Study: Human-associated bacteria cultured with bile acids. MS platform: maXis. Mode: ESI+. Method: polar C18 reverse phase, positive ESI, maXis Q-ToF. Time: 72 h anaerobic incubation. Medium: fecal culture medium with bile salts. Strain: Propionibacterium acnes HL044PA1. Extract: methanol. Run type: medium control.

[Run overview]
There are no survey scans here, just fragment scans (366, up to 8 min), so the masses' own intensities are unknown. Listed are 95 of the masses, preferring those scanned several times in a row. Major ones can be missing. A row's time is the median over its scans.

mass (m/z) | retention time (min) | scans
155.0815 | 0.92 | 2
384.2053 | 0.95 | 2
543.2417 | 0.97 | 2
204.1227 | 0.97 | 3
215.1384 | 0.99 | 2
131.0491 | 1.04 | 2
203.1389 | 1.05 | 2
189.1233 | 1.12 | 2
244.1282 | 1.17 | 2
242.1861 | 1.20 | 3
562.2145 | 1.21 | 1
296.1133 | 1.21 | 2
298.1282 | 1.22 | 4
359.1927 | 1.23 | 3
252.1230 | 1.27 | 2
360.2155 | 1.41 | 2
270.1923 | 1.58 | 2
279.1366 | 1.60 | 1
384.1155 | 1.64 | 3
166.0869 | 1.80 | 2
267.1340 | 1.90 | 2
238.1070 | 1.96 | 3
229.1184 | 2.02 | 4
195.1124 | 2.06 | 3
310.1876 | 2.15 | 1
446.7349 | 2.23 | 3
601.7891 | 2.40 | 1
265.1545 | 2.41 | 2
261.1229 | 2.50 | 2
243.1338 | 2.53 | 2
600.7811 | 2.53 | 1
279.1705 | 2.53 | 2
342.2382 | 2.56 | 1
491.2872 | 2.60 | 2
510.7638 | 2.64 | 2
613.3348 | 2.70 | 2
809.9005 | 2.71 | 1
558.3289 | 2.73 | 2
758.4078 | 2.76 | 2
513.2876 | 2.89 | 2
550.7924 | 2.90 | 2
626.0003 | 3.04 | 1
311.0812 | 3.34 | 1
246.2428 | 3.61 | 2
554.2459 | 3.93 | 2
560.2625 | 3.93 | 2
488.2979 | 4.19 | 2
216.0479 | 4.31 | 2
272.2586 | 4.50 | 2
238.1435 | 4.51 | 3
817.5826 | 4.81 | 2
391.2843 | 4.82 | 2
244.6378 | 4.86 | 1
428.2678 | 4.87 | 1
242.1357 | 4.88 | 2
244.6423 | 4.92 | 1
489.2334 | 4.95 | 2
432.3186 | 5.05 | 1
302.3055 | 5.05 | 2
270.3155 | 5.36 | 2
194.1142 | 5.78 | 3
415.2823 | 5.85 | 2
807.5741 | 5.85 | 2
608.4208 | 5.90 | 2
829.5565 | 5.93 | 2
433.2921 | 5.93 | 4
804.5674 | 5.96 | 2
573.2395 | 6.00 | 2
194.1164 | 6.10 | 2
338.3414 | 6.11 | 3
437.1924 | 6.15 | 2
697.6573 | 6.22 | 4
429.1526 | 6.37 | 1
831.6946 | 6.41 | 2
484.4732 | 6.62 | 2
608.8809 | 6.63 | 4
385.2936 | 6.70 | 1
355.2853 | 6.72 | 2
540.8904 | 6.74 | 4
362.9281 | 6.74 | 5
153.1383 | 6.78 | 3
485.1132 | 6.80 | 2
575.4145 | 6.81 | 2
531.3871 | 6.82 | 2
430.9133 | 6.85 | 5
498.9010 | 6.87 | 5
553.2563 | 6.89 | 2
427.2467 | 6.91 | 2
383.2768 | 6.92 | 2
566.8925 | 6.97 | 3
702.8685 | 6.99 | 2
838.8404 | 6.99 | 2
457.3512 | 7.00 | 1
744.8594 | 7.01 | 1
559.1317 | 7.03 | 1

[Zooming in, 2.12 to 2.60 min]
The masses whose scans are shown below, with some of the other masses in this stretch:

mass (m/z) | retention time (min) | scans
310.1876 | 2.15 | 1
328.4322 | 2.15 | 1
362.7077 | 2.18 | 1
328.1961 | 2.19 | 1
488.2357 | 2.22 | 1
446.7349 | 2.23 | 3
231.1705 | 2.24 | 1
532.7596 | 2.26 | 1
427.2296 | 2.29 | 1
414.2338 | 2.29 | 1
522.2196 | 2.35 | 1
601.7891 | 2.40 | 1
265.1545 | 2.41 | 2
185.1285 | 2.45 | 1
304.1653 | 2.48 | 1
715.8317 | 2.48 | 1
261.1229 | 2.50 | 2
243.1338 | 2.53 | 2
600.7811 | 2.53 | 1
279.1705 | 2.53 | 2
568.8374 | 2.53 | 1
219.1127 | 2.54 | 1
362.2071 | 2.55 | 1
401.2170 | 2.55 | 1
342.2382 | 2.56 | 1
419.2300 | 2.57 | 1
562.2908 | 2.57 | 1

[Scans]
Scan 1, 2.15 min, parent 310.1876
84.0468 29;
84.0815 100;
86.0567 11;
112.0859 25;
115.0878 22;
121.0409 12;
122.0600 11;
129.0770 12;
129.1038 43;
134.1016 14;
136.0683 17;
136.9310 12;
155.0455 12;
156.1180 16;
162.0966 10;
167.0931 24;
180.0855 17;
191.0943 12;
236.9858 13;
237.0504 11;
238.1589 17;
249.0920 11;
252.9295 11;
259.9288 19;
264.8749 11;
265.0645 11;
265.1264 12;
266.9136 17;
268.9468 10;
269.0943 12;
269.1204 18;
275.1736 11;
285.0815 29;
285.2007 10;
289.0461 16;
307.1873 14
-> Low-mass fragments fit 84.0815 C5H10N+. Commonly read as 84.0815 (lysine or pipecolate immonium), though other structures fit.

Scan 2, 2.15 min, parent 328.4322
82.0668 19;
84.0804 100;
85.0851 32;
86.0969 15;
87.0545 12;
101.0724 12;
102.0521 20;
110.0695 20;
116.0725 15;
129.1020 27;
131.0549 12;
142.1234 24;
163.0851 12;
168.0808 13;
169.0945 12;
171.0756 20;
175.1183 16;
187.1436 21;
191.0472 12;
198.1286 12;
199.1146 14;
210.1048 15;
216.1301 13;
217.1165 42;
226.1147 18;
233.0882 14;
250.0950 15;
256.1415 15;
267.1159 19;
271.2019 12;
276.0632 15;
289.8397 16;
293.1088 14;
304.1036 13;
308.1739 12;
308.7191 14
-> Low-mass fragments fit 87.0545 C3H7N2O+, 86.0969 C5H12N+, 84.0804 C5H10N+. Commonly read as 86.0969 (leucine or isoleucine immonium), 84.0804 (lysine or pipecolate immonium), though other structures fit.

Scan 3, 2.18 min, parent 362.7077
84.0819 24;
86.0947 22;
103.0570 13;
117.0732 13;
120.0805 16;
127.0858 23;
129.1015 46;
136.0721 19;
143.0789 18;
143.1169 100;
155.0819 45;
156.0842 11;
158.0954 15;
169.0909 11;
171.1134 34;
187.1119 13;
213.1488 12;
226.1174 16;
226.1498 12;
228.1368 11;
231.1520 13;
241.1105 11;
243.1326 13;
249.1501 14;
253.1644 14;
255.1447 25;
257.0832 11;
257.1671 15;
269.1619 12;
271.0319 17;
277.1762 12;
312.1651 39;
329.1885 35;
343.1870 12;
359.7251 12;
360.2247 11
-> Low-mass fragments fit 120.0805 C8H10N+. Commonly read as 120.0805 (phenylalanine immonium), though other structures fit.

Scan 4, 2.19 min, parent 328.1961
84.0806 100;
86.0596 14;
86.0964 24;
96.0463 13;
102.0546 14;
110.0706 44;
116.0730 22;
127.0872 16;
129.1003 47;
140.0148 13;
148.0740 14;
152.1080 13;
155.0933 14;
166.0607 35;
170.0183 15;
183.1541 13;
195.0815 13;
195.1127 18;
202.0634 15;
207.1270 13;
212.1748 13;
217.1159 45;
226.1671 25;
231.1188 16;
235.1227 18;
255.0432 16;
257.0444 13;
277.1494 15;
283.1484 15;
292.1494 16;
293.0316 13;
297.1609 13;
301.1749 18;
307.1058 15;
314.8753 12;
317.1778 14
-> Low-mass fragments fit 127.0872 C6H11N2O+, 110.0706 C5H8N3+, 102.0546 C4H8NO2+, 86.0964 C5H12N+, 86.0596 C4H8NO+, 84.0806 C5H10N+. Commonly read as 110.0706 (histidine immonium), 86.0964 (leucine or isoleucine immonium), 84.0806 (lysine or pipecolate immonium), though other structures fit.

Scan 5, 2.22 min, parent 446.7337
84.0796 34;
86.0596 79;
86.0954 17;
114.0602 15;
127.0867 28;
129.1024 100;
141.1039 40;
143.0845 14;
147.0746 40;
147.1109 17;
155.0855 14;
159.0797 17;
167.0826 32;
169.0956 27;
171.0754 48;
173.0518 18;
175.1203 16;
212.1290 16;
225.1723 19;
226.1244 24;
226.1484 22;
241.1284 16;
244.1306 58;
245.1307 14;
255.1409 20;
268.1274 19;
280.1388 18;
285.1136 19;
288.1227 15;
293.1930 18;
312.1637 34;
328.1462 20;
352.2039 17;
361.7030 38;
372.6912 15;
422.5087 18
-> Low-mass fragments fit 155.0855 C12H11+, 129.1024 C6H13N2O+, 86.0596 C4H8NO+.

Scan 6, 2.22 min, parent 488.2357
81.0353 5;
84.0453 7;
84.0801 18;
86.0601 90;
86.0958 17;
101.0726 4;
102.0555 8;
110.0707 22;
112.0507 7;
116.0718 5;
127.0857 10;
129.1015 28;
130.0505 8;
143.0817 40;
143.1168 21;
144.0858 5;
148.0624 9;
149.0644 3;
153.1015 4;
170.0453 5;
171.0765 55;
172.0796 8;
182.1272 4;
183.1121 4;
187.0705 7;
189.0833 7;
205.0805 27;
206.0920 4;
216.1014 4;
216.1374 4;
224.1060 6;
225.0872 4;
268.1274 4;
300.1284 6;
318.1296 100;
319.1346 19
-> Tentatively CC(C)CC(NC(=O)CN)C(=O)N1CC(O)CC1C(=O)NCC(=O)NC(CCC(=O)O)C(=O)O or a related isomer (C20H33N5O9, [M+H]+). Estimated probability 0.51.
Chance of each structure for C20H33N5O9 [M+H]+: 0.41 CC(C)CC(NC(=O)CN)C(=O)N1CC(O)CC1C(=O)NCC(=O)NC(CCC(=O)O)C(=O)O | 0.04 CCC(C)C(NC(=O)CN)C(=O)N1CC(O)CC1C(=O)NCC(=O)NC(CCC(=O)O)C(=O)O (in silico) | 0.55 something else
Fragment ions: 84.0453 C4H6NO+ | 84.0801 C5H10N+ | 86.0601 C4H8NO+ | 86.0958 C5H12N+ | 102.0555 C4H8NO2+ | 110.0707 C5H8N3+ | 112.0507 C4H6N3O+ | 127.0857 C6H11N2O+ | 129.1015 C6H13N2O+ | 130.0505 C5H8NO3+ | 143.0817 C6H11N2O2+ | 148.0624 C6H6N5+ | 153.1015 C8H13N2O+ | 171.0765 C7H11N2O3+ | 183.1121 C9H15N2O2+ | 187.0705 C7H11N2O4+ | 206.0920 C10H12N3O2+ | 216.1014 C13H14NO2+ | 224.1060 C15H14NO+ | 318.1296 C12H20N3O7+

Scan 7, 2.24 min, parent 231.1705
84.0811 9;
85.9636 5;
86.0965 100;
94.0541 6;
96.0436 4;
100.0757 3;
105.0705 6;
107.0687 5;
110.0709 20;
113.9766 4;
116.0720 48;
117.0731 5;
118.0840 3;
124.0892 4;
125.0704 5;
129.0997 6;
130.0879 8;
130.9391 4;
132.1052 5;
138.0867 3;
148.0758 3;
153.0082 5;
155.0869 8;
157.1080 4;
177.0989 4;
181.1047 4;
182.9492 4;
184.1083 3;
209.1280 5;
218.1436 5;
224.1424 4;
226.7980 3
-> Tentatively H-Ile-Val-OH, CCC(C)C(N)C(=O)NC(C(=O)O)C(C)C or a related isomer (C11H22N2O3, [M+H]+). Estimated probability 0.55. Class: Carboxylic acids and derivatives. A better scan would help confirm this.
Chance of each structure for C11H22N2O3 [M+H]+: 0.10 H-Ile-Val-OH, CCC(C)C(N)C(=O)NC(C(=O)O)C(C)C | 0.08 Leucylvaline, CC(C)CC(N)C(=O)NC(C(=O)O)C(C)C | 0.82 something else
Fragment ions: 84.0811 C5H10N+ | 86.0965 C5H12N+ | 96.0436 C5H6NO+ | 105.0705 C8H9+ | 125.0704 C6H9N2O+

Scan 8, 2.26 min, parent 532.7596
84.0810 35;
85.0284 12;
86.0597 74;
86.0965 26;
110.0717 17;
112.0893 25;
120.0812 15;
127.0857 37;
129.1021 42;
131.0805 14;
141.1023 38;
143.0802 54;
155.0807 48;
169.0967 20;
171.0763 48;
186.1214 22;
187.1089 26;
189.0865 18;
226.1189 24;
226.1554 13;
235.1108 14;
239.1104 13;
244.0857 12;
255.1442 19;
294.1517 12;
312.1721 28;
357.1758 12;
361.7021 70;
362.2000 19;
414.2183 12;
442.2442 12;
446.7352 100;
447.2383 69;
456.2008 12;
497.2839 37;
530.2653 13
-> Low-mass fragments fit 171.0763 C7H11N2O3+, 131.0805 C5H11N2O2+, 120.0812 C8H10N+, 86.0965 C5H12N+, 86.0597 C4H8NO+, 85.0284 C4H5O2+, 84.0810 C5H10N+. Commonly read as 86.0965 (leucine or isoleucine immonium), 84.0810 (lysine or pipecolate immonium), though other structures fit.

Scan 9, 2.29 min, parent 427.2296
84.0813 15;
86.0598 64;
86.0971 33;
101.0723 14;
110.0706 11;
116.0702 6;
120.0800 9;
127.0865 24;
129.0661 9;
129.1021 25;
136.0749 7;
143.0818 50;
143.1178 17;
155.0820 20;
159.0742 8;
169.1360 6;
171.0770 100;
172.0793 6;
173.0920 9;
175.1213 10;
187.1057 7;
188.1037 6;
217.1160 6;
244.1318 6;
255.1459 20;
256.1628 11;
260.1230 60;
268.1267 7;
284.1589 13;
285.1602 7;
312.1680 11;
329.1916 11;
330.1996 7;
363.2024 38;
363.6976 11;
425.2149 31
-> Low-mass fragments fit 173.0920 C7H13N2O3+, 120.0800 C8H10N+, 116.0702 C5H10NO2+, 110.0706 C5H8N3+, 86.0971 C5H12N+, 86.0598 C4H8NO+, 84.0813 C5H10N+. Commonly read as 86.0971 (leucine or isoleucine immonium), though other structures fit.

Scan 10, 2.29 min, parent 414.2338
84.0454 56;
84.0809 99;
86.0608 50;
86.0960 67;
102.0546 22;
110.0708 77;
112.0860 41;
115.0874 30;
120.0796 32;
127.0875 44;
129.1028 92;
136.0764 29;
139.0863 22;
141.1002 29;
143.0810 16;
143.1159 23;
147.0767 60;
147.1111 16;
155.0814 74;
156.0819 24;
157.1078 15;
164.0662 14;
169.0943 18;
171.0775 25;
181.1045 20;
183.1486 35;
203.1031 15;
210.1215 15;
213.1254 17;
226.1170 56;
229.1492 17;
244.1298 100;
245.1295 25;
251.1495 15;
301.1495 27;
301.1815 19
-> Ion C18H32N5O6+, likely [M+H]+ of C18H31N5O6; structure open. Estimated probability 0.86. Class: Polypeptides. A better scan would help confirm this.
Fragment ions: 84.0809 C5H10N+ | 86.0608 C4H8NO+ | 86.0960 C5H12N+ | 102.0546 C4H8NO2+ | 110.0708 C5H8N3+ | 112.0860 C5H10N3+ | 115.0874 C5H11N2O+ | 127.0875 C6H11N2O+ | 129.1028 C6H13N2O+ | 136.0764 C8H10NO+ | 139.0863 C7H11N2O+ | 143.0810 C6H11N2O2+ | 147.0767 C5H11N2O3+ | 155.0814 C7H11N2O2+ | 157.1078 C6H13N4O+ | 164.0662 C4H10N3O4+ | 183.1486 C10H19N2O+ | 203.1031 C8H15N2O4+ | 213.1254 C13H15N3+• | 244.1298 C10H18N3O4+ | 301.1495 C12H21N4O5+

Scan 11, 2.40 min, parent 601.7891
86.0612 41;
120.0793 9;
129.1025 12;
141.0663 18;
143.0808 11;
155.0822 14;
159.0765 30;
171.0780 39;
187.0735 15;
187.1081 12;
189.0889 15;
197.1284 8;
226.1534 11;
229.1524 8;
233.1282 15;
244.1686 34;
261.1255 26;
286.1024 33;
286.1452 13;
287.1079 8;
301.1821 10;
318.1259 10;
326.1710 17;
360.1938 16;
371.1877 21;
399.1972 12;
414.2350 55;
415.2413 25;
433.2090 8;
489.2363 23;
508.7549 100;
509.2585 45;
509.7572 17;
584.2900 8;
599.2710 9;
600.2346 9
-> Low-mass fragments fit 159.0765 C6H11N2O3+, 143.0808 C6H11N2O2+, 129.1025 C6H13N2O+.

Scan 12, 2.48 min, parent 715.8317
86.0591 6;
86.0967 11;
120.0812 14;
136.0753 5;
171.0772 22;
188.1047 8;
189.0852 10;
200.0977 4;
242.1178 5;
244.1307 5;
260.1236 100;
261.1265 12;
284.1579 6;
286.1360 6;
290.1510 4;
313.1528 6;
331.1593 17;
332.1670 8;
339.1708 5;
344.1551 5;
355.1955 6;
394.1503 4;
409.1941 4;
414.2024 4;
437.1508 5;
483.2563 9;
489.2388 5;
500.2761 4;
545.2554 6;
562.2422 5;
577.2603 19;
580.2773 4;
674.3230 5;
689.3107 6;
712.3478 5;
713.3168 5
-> Low-mass fragments fit 120.0812 C8H10N+, 86.0967 C5H12N+, 86.0591 C4H8NO+.

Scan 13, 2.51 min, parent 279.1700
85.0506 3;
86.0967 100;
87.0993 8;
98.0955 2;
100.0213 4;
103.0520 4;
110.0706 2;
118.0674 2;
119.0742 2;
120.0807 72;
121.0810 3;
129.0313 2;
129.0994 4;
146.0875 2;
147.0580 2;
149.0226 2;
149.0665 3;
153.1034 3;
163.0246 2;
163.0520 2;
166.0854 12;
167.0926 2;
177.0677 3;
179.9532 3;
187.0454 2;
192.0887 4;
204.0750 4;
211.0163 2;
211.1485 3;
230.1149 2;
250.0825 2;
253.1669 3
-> Ion C15H23N2O3+, likely [M+H]+ of C15H22N2O3; structure open. A better scan would help confirm this. Estimated probability 0.79.
Chance of each structure for C15H22N2O3 [M+H]+: 0.08 H-Leu-Phe-OH, CC(C)CC(N)C(=O)NC(Cc1ccccc1)C(=O)O | 0.07 H-Ile-Phe, CCC(C)C(N)C(=O)NC(Cc1ccccc1)C(=O)O | 0.85 something else
Fragment ions: 86.0967 C5H12N+ | 120.0807 C8H10N+ | 166.0854 C9H12NO2+

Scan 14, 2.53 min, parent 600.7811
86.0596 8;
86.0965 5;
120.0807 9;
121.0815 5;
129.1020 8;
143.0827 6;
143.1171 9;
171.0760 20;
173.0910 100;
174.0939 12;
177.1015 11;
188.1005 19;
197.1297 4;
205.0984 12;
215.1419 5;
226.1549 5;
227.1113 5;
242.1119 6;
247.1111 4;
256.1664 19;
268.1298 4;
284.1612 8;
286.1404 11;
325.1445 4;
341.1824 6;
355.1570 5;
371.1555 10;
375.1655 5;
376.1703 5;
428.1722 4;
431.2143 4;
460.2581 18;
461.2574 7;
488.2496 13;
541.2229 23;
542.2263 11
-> Low-mass fragments fit 171.0760 C7H11N2O3+, 120.0807 C8H10N+, 86.0965 C5H12N+, 86.0596 C4H8NO+.

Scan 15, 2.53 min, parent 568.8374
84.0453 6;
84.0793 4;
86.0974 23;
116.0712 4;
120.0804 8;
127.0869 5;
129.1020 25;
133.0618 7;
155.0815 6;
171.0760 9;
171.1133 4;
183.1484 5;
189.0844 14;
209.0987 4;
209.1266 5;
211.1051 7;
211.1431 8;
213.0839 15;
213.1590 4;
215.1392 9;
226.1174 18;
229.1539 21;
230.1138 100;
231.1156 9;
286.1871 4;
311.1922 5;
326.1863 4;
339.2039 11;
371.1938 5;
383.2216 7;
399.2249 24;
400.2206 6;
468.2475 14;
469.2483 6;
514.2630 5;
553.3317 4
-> Low-mass fragments fit 171.0760 C7H11N2O3+, 120.0804 C8H10N+, 84.0453 C4H6NO+.

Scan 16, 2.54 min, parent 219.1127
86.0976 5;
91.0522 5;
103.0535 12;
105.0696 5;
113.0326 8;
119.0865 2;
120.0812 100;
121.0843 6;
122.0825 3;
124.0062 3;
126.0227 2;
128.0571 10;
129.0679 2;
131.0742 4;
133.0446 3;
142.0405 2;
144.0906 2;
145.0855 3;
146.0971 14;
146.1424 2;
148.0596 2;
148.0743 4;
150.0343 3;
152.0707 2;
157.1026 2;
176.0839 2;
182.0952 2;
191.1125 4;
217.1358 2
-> Ion C12H15N2O2+, likely [M+H]+ of C12H14N2O2; structure open. Estimated probability 0.92. Class: Carboxylic acids and derivatives. A better scan would help confirm this.
Chance of each structure for C12H14N2O2 [M+H]+: 0.47 Cyclo(L-Phe-Ala), CC1NC(=O)C(Cc2ccccc2)NC1=O | 0.53 something else
Fragment ions: 103.0535 C8H7+ | 105.0696 C8H9+ | 120.0812 C8H10N+ (C4H5NO2 lost) | 146.0971 C10H12N+ (C2H3NO2 lost)

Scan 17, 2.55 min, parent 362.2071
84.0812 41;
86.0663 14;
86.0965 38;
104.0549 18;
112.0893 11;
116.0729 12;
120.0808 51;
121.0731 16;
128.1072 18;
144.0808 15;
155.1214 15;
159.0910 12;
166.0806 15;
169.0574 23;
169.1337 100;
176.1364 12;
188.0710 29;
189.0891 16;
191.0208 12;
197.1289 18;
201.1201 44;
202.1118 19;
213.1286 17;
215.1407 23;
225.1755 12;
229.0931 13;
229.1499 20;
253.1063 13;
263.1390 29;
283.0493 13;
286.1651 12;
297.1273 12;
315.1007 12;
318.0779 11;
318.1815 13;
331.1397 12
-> Ion C19H28N3O4+, likely [M+H]+ of C19H27N3O4; structure open. Estimated probability 0.78.
Fragment ions: 84.0812 C5H10N+ | 86.0965 C5H12N+ | 120.0808 C8H10N+ | 128.1072 C7H14NO+ | 144.0808 C10H10N+ | 159.0910 C10H11N2+ | 169.1337 C9H17N2O+ | 188.0710 C11H10NO2+ | 189.0891 C10H11N3O+• | 191.0208 C9H5NO4+• | 197.1289 C10H17N2O2+ | 213.1286 C15H17O+ | 215.1407 C13H17N3+• | 253.1063 C11H15N3O4+• | 263.1390 C14H19N2O3+ (C5H9NO lost) | 318.1815 C17H24N3O3+ (C2H4O lost)

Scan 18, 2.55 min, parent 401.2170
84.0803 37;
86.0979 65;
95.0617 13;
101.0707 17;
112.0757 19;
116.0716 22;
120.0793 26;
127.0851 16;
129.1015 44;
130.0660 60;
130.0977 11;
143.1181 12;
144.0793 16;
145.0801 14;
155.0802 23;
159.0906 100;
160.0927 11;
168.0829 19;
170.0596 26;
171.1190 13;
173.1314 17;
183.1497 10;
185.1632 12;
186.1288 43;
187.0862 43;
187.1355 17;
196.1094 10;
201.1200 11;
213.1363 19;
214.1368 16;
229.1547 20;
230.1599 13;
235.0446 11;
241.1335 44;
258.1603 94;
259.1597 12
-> Composition C21H29N4O4+; not identified further. Estimated probability 0.98. Class: Carboxylic acids and derivatives.
Fragment ions: 84.0803 C5H10N+ | 101.0707 C4H9N2O+ | 112.0757 C6H10NO+ | 129.1015 C6H13N2O+ | 130.0660 C9H8N+ | 130.0977 C5H12N3O+ | 143.1181 C7H15N2O+ | 170.0596 C11H8NO+ | 183.1497 C10H19N2O+ | 186.1288 C13H16N+ | 187.0862 C11H11N2O+ | 187.1355 C13H17N+• | 196.1094 C11H16O3+• | 229.1547 C11H21N2O3+ | 241.1335 C15H17N2O+ | 258.1603 C15H20N3O+

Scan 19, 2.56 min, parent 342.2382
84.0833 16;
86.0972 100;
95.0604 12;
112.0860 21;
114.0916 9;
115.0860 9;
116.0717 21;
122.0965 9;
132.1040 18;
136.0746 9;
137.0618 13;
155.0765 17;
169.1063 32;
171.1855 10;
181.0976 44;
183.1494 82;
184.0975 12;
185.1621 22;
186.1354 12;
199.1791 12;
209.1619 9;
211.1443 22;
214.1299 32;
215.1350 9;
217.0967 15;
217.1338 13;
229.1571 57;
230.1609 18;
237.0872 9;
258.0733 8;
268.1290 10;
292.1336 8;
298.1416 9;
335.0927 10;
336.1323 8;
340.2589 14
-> Ion C17H32N3O4+, likely [M+H]+ of C17H31N3O4; structure open. Estimated probability 0.74.
Chance of each structure for C17H31N3O4 [M+H]+: 0.19 Pro-Ile-Ile, CCC(C)C(NC(=O)C(NC(=O)C1CCCN1)C(C)CC)C(=O)O | 0.07 Leu-Pro-Ile, CCC(C)C(NC(=O)C1CCCN1C(=O)C(N)CC(C)C)C(=O)O | 0.07 diprotin A, CCC(C)C(N)C(=O)N1CCCC1C(=O)NC(C(=O)O)C(C)CC | 0.67 something else
Fragment ions: 86.0972 C5H12N+ | 95.0604 C5H7N2+ | 112.0860 C5H10N3+ | 114.0916 C6H12NO+ | 115.0860 C5H11N2O+ | 122.0965 C8H12N+ | 171.1855 C10H23N2+ | 181.0976 C9H13N2O2+ | 183.1494 C10H19N2O+ | 184.0975 C9H14NO3+ | 211.1443 C11H19N2O2+ | 229.1571 C14H19N3+•

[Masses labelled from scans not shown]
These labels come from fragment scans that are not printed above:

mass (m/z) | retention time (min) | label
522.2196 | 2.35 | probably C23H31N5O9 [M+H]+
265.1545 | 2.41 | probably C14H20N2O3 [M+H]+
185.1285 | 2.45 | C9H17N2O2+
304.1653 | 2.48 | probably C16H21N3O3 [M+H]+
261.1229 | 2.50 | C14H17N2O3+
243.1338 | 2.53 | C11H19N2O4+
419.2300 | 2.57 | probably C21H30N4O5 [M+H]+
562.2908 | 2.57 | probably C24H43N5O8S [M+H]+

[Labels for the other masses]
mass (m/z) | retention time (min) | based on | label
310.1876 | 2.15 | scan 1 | unknown
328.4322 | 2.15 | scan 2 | unknown
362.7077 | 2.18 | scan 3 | unknown
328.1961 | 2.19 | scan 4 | unknown
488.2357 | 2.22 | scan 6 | tentatively CC(C)CC(NC(=O)CN)C(=O)N1CC(O)CC1C(=O)NCC(=O)NC(CCC(=O)O)C(=O)O or an isomer, C20H33N5O9 [M+H]+
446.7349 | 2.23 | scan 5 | unknown
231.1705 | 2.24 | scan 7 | tentatively H-Ile-Val-OH or an isomer, C11H22N2O3 [M+H]+
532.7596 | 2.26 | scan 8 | unknown
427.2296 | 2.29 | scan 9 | unknown
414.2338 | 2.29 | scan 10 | probably C18H31N5O6 [M+H]+
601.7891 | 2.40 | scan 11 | unknown
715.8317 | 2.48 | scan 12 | unknown
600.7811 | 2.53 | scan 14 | unknown
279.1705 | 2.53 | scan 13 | probably C15H22N2O3 [M+H]+
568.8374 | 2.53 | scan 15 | unknown
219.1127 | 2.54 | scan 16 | probably C12H14N2O2 [M+H]+
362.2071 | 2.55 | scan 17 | probably C19H27N3O4 [M+H]+
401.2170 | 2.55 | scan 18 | C21H29N4O4+
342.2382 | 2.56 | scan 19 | probably C17H31N3O4 [M+H]+